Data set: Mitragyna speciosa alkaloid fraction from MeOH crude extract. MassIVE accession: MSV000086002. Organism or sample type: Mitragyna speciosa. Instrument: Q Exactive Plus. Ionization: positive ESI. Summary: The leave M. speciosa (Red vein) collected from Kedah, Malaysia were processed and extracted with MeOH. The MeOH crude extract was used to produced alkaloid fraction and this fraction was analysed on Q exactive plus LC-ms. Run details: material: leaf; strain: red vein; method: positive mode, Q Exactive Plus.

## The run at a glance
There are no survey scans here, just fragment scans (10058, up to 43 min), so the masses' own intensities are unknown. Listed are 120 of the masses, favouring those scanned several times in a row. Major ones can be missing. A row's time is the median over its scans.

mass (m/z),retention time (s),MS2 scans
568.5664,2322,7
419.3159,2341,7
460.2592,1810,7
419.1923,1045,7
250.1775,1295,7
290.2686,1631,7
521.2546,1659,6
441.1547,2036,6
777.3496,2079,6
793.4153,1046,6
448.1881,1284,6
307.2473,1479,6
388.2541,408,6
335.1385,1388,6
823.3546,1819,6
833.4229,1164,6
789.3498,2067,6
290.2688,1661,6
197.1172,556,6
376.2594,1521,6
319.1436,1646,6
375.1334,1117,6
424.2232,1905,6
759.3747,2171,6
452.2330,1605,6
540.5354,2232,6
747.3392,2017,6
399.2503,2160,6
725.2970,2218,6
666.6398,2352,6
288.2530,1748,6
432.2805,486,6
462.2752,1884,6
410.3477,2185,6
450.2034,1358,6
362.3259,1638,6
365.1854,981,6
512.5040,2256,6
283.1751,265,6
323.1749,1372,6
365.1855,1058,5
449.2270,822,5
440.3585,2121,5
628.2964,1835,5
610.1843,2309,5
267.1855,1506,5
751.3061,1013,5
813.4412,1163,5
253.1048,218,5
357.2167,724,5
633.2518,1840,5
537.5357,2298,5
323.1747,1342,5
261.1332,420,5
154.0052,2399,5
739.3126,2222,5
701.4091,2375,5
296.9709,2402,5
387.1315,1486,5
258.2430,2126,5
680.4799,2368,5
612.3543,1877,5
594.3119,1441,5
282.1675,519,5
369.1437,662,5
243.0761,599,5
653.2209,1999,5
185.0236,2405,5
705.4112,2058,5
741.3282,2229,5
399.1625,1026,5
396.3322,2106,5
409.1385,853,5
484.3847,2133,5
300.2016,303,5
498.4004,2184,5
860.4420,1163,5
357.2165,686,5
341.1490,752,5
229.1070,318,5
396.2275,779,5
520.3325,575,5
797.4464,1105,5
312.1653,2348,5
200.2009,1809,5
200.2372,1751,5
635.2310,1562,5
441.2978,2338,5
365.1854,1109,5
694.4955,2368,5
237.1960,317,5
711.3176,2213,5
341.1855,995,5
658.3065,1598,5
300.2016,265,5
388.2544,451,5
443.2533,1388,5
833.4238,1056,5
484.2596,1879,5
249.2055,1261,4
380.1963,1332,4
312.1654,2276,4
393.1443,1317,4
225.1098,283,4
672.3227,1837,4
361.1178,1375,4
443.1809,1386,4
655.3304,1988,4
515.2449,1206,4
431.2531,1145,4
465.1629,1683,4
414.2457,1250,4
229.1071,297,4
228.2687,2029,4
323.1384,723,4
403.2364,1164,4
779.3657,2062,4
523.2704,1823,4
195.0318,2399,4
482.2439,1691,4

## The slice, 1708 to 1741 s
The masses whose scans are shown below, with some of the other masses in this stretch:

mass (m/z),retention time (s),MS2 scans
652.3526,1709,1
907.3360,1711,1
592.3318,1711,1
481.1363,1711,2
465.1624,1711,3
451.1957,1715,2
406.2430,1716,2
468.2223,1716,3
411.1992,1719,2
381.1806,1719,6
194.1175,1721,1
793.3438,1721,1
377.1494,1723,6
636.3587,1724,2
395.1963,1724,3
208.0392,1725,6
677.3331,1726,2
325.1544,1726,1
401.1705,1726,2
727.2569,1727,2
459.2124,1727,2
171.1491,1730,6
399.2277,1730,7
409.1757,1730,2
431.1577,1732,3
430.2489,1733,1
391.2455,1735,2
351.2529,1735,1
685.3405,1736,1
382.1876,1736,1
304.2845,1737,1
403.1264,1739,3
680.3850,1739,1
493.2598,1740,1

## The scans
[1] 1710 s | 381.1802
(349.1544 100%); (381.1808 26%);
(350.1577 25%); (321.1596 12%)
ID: Likely formula C22H24N2O4 ([M+H]+, ion C22H25N2O4+).
Peaks: 321.1596 C20H21N2O2+ loss of C2H4O2 | 349.1544 C21H21N2O3+ loss of CH4O | 381.1808 precursor
Ranked candidates for C22H24N2O4 [M+H]+: CCC12C=CC(=O)N3CCC4(C(=C(C(=O)OC)C1)Nc1cc(OC)ccc14)C32 0.08 | CCC12C=CCN3CCC4(C(=Nc5cc(OC)ccc54)C(C(=O)OC)C1=O)C32 0.04 | not listed 0.88

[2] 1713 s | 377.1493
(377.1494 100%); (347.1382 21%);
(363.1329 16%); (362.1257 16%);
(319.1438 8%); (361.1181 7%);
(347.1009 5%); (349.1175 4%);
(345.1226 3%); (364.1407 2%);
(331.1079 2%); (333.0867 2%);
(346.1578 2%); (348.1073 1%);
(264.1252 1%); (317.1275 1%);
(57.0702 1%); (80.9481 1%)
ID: Composition C22H21N2O4+; not identified further. Another ion of the same compound would help confirm this.
Peaks: 57.0702 C4H9+ | 317.1275 C20H17N2O2+ loss of C2H4O2 | 319.1438 C20H19N2O2+ loss of C2H2O2 | 331.1079 C20H15N2O3+ loss of C2H6O | 333.0867 C19H13N2O4+ loss of C3H8 | 345.1226 C21H17N2O3+ loss of CH4O | 347.1009 C20H15N2O4+ loss of C2H6 | 347.1382 C21H19N2O3+ loss of CH2O | 349.1175 C20H17N2O4+ loss of C2H4 | 361.1181 C21H17N2O4+ loss of CH4 | 362.1257 C21H18N2O4+• | 363.1329 C21H19N2O4+ loss of CH2 | 364.1407 C21H20N2O4+• | 377.1494 precursor

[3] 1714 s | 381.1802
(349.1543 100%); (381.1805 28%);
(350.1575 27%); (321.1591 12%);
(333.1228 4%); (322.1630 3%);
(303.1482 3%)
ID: Composition C22H25N2O4+; not identified further. May be an in-source fragment.
Peaks: 321.1591 C20H21N2O2+ loss of C2H4O2 | 349.1543 C21H21N2O3+ loss of CH4O | 381.1805 precursor

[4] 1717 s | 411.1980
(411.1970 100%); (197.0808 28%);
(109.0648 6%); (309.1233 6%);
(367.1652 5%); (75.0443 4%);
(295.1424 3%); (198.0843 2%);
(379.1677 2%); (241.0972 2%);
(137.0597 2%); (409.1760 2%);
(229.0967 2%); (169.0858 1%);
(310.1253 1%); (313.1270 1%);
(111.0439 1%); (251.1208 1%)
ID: Likely formula C19H32O8 ([M+Na]+, ion C19H32NaO8+). Another ion of the same compound would help confirm this.
Peaks: 75.0443 C3H7O2+ | 109.0648 C7H9O+ | 137.0597 C8H9O2+ | 169.0858 C9H13O3+ | 197.0808 C10H13O4+ | 411.1970 precursor

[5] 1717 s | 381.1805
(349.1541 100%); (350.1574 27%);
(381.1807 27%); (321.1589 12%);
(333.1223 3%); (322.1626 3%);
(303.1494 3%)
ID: Composition C22H25N2O4+; not identified further. May be an in-source fragment.
Peaks: 321.1589 C20H21N2O2+ loss of C2H4O2 | 349.1541 C21H21N2O3+ loss of CH4O | 381.1807 precursor

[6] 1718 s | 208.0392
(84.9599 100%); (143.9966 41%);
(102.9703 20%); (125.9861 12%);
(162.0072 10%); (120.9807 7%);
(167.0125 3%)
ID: Reads as calcium adduct ion (CaC7H10N3O2+).

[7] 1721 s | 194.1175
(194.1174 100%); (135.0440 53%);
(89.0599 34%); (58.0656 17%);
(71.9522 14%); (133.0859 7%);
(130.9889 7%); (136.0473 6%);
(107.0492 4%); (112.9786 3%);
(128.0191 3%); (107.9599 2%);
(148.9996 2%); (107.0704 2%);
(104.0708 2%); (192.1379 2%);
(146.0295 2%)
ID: Ion formula probably C11H16NO2+. This spectrum alone may not be enough to confirm it.
Peaks: 58.0656 C3H8N+ | 107.0492 C7H7O+ loss of C4H9NO | 135.0440 C8H7O2+ loss of C3H9N | 194.1174 precursor

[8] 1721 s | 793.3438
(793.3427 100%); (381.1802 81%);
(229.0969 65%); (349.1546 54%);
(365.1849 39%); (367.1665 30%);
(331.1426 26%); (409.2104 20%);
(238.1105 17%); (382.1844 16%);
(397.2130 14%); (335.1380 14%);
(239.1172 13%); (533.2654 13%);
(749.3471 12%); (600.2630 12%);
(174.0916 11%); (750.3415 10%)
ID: Ion formula probably C44H49N4O10+.
Peaks: 174.0916 C11H12NO+ | 229.0969 C13H13N2O2+ | 238.1105 C15H14N2O+• | 239.1172 C15H15N2O+ | 331.1426 C21H19N2O2+ | 335.1380 C20H19N2O3+ | 365.1849 C22H25N2O3+ | 367.1665 C21H23N2O4+ | 381.1802 C22H25N2O4+ | 397.2130 C23H29N2O4+ | 533.2654 C31H37N2O6+ | 750.3415 C43H48N3O9+ loss of HNCO | 793.3427 precursor
Ranked candidates for C44H48N4O10 [M+H]+: CCC12C=CC(C34OC3C3(CC)CC(C(=O)OC)=C5Nc6cc(OC)c(O)cc6C56CCN(C4=O)C63)N3CCC4(C(=C(C(=O)OC)C1)Nc1cc(OC)c(O)cc14)C32 0.18 | not listed 0.82

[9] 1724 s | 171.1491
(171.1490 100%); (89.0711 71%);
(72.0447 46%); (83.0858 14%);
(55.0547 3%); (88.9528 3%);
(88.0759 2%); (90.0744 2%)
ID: Likely formula C9H18N2O ([M+H]+, ion C9H19N2O+).
Peaks: 55.0547 C4H7+ | 72.0447 C3H6NO+ loss of C6H13N | 83.0858 C6H11+ loss of C3H8N2O | 89.0711 C3H9N2O+ loss of C6H10 | 171.1490 precursor
Ranked candidates for C9H18N2O [M+H]+: 3-Cyclohexyl-1,1-dimethylurea, CN(C)C(=O)NC1CCCCC1 0.14 | not listed 0.86

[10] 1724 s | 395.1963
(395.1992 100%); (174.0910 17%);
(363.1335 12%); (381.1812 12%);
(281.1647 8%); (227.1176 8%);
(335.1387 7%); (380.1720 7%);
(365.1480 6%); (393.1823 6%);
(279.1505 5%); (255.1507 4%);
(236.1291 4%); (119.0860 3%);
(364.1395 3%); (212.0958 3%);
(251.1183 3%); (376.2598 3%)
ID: Likely formula C23H26N2O4 ([M+H]+, ion C23H27N2O4+).
Peaks: 119.0860 C9H11+ | 174.0910 C11H12NO+ | 212.0958 C13H12N2O+• | 227.1176 C14H15N2O+ | 236.1291 C13H18NO3+ | 251.1183 C16H15N2O+ | 255.1507 C16H19N2O+ | 279.1505 C18H19N2O+ | 281.1647 C18H21N2O+ | 335.1387 C20H19N2O3+ loss of C3H8O | 365.1480 C21H21N2O4+ loss of C2H6 | 380.1720 C22H24N2O4+• | 381.1812 C22H25N2O4+ loss of CH2 | 395.1992 precursor

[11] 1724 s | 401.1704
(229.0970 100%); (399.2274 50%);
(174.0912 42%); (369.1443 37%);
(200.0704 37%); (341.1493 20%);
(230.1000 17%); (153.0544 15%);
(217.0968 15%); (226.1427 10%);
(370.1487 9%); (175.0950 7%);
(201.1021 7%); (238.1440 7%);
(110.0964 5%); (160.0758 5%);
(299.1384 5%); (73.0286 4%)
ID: Likely formula C21H24N2O6 ([M+H]+, ion C21H25N2O6+).
Peaks: 73.0286 C3H5O2+ | 110.0964 C7H12N+ | 153.0544 C8H9O3+ | 160.0758 C10H10NO+ | 174.0912 C11H12NO+ | 200.0704 C12H10NO2+ | 201.1021 C12H13N2O+ | 217.0968 C12H13N2O2+ | 226.1427 C12H20NO3+ | 229.0970 C13H13N2O2+ | 238.1440 C13H20NO3+ | 299.1384 C17H19N2O3+ | 341.1493 C19H21N2O4+ loss of C2H4O2 | 369.1443 C20H21N2O5+ loss of CH4O

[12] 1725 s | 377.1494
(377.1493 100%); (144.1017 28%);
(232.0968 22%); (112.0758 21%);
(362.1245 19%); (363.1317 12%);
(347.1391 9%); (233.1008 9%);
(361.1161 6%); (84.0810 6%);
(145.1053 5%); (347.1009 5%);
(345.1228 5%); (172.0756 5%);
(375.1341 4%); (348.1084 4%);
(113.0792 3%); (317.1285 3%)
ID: Ion formula probably C22H21N2O4+.
Peaks: 84.0810 C5H10N+ | 112.0758 C6H10NO+ | 172.0756 C11H10NO+ | 232.0968 C13H14NO3+ | 317.1285 C20H17N2O2+ loss of C2H4O2 | 345.1228 C21H17N2O3+ loss of CH4O | 347.1009 C20H15N2O4+ loss of C2H6 | 347.1391 C21H19N2O3+ loss of CH2O | 362.1245 C21H18N2O4+• | 377.1493 precursor

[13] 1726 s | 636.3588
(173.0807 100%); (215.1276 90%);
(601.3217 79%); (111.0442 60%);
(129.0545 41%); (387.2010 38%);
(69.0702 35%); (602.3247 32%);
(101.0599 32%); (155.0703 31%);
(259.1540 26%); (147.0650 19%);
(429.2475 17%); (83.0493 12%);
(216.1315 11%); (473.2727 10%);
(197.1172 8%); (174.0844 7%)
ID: Likely formula C30H50O13 ([M+NH4]+, ion C30H54NO13+). Class: Carboxylic acids and derivatives.
Peaks: 69.0702 C5H9+ | 83.0493 C5H7O+ | 101.0599 C5H9O2+ | 111.0442 C6H7O2+ | 129.0545 C6H9O3+ | 147.0650 C6H11O4+ | 155.0703 C8H11O3+ | 173.0807 C8H13O4+ | 197.1172 C11H17O3+ | 215.1276 C11H19O4+ | 259.1540 C13H23O5+ | 387.2010 C19H31O8+ | 429.2475 C22H37O8+ | 473.2727 C24H41O9+ | 601.3217 C30H49O12+ loss of H2O + NH3

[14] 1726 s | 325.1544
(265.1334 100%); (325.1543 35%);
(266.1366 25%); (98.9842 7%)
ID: Composition C19H21N2O3+; not identified further.
Peaks: 265.1334 C17H17N2O+ loss of C2H4O2 | 325.1543 precursor

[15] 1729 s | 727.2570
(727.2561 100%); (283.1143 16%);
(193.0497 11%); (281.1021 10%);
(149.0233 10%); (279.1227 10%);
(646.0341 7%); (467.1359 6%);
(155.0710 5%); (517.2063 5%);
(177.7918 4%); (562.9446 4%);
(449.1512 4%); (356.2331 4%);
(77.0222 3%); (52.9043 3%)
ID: By mass alone: 155.0710 C8H11O3+. Ranked ion formulas (unconfirmed): C35H44NaO15+ 0.10.

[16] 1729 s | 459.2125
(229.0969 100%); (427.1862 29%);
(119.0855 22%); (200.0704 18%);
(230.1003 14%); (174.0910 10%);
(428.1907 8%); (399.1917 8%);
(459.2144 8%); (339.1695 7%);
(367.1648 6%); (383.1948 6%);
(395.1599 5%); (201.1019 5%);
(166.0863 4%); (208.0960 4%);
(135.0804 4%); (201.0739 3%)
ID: Likely formula C24H30N2O7 ([M+H]+, ion C24H31N2O7+). Class: Indoles and derivatives.
Peaks: 119.0855 C9H11+ | 166.0863 C9H12NO2+ | 174.0910 C11H12NO+ | 200.0704 C12H10NO2+ | 201.1019 C12H13N2O+ | 208.0960 C11H14NO3+ | 229.0969 C13H13N2O2+ | 339.1695 C20H23N2O3+ | 367.1648 C21H23N2O4+ loss of C3H8O3 | 395.1599 C22H23N2O5+ | 399.1917 C22H27N2O5+ loss of C2H4O2 | 427.1862 C23H27N2O6+ loss of CH4O | 459.2144 precursor

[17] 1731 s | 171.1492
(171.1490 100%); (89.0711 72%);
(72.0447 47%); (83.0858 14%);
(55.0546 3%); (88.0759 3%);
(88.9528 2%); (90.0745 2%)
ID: Likely formula C9H18N2O ([M+H]+, ion C9H19N2O+).
Peaks: 55.0546 C4H7+ | 72.0447 C3H6NO+ loss of C6H13N | 83.0858 C6H11+ loss of C3H8N2O | 88.0759 C4H10NO+ loss of C5H9N | 89.0711 C3H9N2O+ loss of C6H10 | 171.1490 precursor
Ranked candidates for C9H18N2O [M+H]+: 3-Cyclohexyl-1,1-dimethylurea, CN(C)C(=O)NC1CCCCC1 0.14 | not listed 0.86

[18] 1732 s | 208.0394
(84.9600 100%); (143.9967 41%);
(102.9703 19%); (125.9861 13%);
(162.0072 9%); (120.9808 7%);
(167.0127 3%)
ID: Reads as calcium adduct ion (CaC7H10N3O2+).

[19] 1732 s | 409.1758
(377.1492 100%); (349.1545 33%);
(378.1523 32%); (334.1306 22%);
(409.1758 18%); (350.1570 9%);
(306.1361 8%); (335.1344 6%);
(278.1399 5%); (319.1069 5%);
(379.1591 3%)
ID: Likely formula C23H24N2O5 ([M+H]+, ion C23H25N2O5+).
Peaks: 278.1399 C15H20NO4+ | 319.1069 C19H15N2O3+ loss of C4H10O2 | 334.1306 C20H18N2O3+• | 349.1545 C21H21N2O3+ loss of C2H4O2 | 377.1492 C22H21N2O4+ loss of CH4O | 409.1758 precursor

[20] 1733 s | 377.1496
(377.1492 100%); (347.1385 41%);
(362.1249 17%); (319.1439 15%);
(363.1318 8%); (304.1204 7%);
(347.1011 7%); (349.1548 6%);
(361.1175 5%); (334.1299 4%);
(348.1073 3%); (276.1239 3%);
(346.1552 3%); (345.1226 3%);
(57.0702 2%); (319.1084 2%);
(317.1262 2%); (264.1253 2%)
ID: Ion formula probably C22H21N2O4+.
Peaks: 57.0702 C4H9+ | 304.1204 C19H16N2O2+• | 319.1084 C19H15N2O3+ loss of C3H6O | 319.1439 C20H19N2O2+ loss of C2H2O2 | 345.1226 C21H17N2O3+ loss of CH4O | 347.1011 C20H15N2O4+ loss of C2H6 | 347.1385 C21H19N2O3+ loss of CH2O | 349.1548 C21H21N2O3+ loss of CO | 361.1175 C21H17N2O4+ loss of CH4 | 362.1249 C21H18N2O4+• | 377.1492 precursor
Ranked candidates for C22H20N2O4 [M+H]+: COc1ccccc1C1=C2C(=O)N(C)C(c3ccccc3OC)=C2C(=O)N1C 0.14 | not listed 0.86

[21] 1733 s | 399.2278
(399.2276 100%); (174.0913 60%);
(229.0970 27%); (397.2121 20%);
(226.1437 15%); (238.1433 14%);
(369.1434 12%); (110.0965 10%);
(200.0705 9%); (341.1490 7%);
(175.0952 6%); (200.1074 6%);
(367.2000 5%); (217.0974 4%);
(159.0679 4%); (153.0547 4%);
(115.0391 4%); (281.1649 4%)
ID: [M+H]+ of C23H30N2O4; best candidate, uncertain: Mitragynine, CCC1CN2CCc3c([nH]c4cccc(OC)c34)C2CC1C(=COC)C(=O)OC. Class: Corynanthean-type alkaloids.
Peaks: 110.0965 C7H12N+ | 115.0391 C5H7O3+ | 153.0547 C8H9O3+ | 174.0913 C11H12NO+ | 200.0705 C12H10NO2+ | 200.1074 C13H14NO+ | 217.0974 C12H13N2O2+ | 226.1437 C12H20NO3+ | 229.0970 C13H13N2O2+ | 238.1433 C13H20NO3+ | 281.1649 C18H21N2O+ | 341.1490 C19H21N2O4+ loss of C4H10 | 367.2000 C22H27N2O3+ loss of CH4O | 399.2276 precursor
Ranked candidates for C23H30N2O4 [M+H]+: Mitragynine, CCC1CN2CCc3c([nH]c4cccc(OC)c34)C2CC1C(=COC)C(=O)OC 0.50 | not listed 0.50

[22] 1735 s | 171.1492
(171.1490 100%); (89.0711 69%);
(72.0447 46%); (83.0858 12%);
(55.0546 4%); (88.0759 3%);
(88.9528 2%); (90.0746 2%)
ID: Likely formula C9H18N2O ([M+H]+, ion C9H19N2O+).
Peaks: 55.0546 C4H7+ | 72.0447 C3H6NO+ loss of C6H13N | 83.0858 C6H11+ loss of C3H8N2O | 88.0759 C4H10NO+ loss of C5H9N | 89.0711 C3H9N2O+ loss of C6H10 | 171.1490 precursor
Ranked candidates for C9H18N2O [M+H]+: 3-Cyclohexyl-1,1-dimethylurea, CN(C)C(=O)NC1CCCCC1 0.14 | not listed 0.86

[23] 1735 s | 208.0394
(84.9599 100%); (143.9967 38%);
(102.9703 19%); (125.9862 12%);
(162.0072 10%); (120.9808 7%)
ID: Reads as calcium adduct ion (CaC7H10N3O2+).

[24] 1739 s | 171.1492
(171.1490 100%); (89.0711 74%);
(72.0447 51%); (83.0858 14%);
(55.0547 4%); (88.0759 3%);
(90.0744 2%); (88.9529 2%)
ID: Likely formula C9H18N2O ([M+H]+, ion C9H19N2O+).
Peaks: 55.0547 C4H7+ | 72.0447 C3H6NO+ loss of C6H13N | 83.0858 C6H11+ loss of C3H8N2O | 88.0759 C4H10NO+ loss of C5H9N | 89.0711 C3H9N2O+ loss of C6H10 | 171.1490 precursor
Ranked candidates for C9H18N2O [M+H]+: 3-Cyclohexyl-1,1-dimethylurea, CN(C)C(=O)NC1CCCCC1 0.14 | not listed 0.86

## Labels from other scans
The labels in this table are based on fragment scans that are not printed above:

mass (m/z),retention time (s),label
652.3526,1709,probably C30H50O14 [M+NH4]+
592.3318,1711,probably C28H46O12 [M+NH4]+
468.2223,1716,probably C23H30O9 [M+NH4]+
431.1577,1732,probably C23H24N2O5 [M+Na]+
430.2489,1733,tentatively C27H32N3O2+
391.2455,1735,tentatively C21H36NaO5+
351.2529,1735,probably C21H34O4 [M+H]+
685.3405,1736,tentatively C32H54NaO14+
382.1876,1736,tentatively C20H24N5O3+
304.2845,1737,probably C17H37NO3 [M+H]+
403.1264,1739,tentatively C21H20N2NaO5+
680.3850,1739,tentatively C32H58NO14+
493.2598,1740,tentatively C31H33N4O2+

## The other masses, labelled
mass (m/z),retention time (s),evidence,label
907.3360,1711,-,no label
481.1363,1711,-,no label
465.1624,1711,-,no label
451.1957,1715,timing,probably [M+H]+ of the molecule that gives 468.2223 (C23H30O9)
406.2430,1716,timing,probably [M+NH4]+ of the molecule that gives 411.1992 (C19H32O8)
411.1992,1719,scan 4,probably C19H32O8 [M+Na]+
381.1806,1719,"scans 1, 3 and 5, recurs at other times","probably C22H24N2O4 [M+H]+ (perhaps background, or a peak's tail)"
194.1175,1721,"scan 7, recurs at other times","tentatively C11H16NO2+ (perhaps background, or a peak's tail)"
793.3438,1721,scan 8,tentatively C44H49N4O10+
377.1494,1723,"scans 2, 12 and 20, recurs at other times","probably C22H21N2O4+ (perhaps background, or a peak's tail)"
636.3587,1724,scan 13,probably C30H50O13 [M+NH4]+
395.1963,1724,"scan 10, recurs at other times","probably C23H26N2O4 [M+H]+ (perhaps background, or a peak's tail)"
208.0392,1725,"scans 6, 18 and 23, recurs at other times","probably a calcium adduct ion (perhaps background, or a peak's tail)"
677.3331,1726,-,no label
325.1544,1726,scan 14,C19H21N2O3+
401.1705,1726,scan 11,probably C21H24N2O6 [M+H]+
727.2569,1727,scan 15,no label
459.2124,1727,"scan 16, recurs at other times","probably C24H30N2O7 [M+H]+ (perhaps background, or a peak's tail)"
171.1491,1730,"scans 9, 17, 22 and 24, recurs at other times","probably C9H18N2O [M+H]+ (perhaps background, or a peak's tail)"
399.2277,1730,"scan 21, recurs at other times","tentatively Mitragynine, C23H30N2O4 [M+H]+ (perhaps background, or a peak's tail)"
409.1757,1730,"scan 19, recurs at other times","probably C23H24N2O5 [M+H]+ (perhaps background, or a peak's tail)"

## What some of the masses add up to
- At 1716 s, 2 masses probably come from one molecule, C23H30O9: 468.2223 [M+NH4]+ and 451.1957 [M+H]+.
- At 1719 s, 2 masses probably come from one molecule, C19H32O8: 411.1992 [M+Na]+ and 406.2430 [M+NH4]+.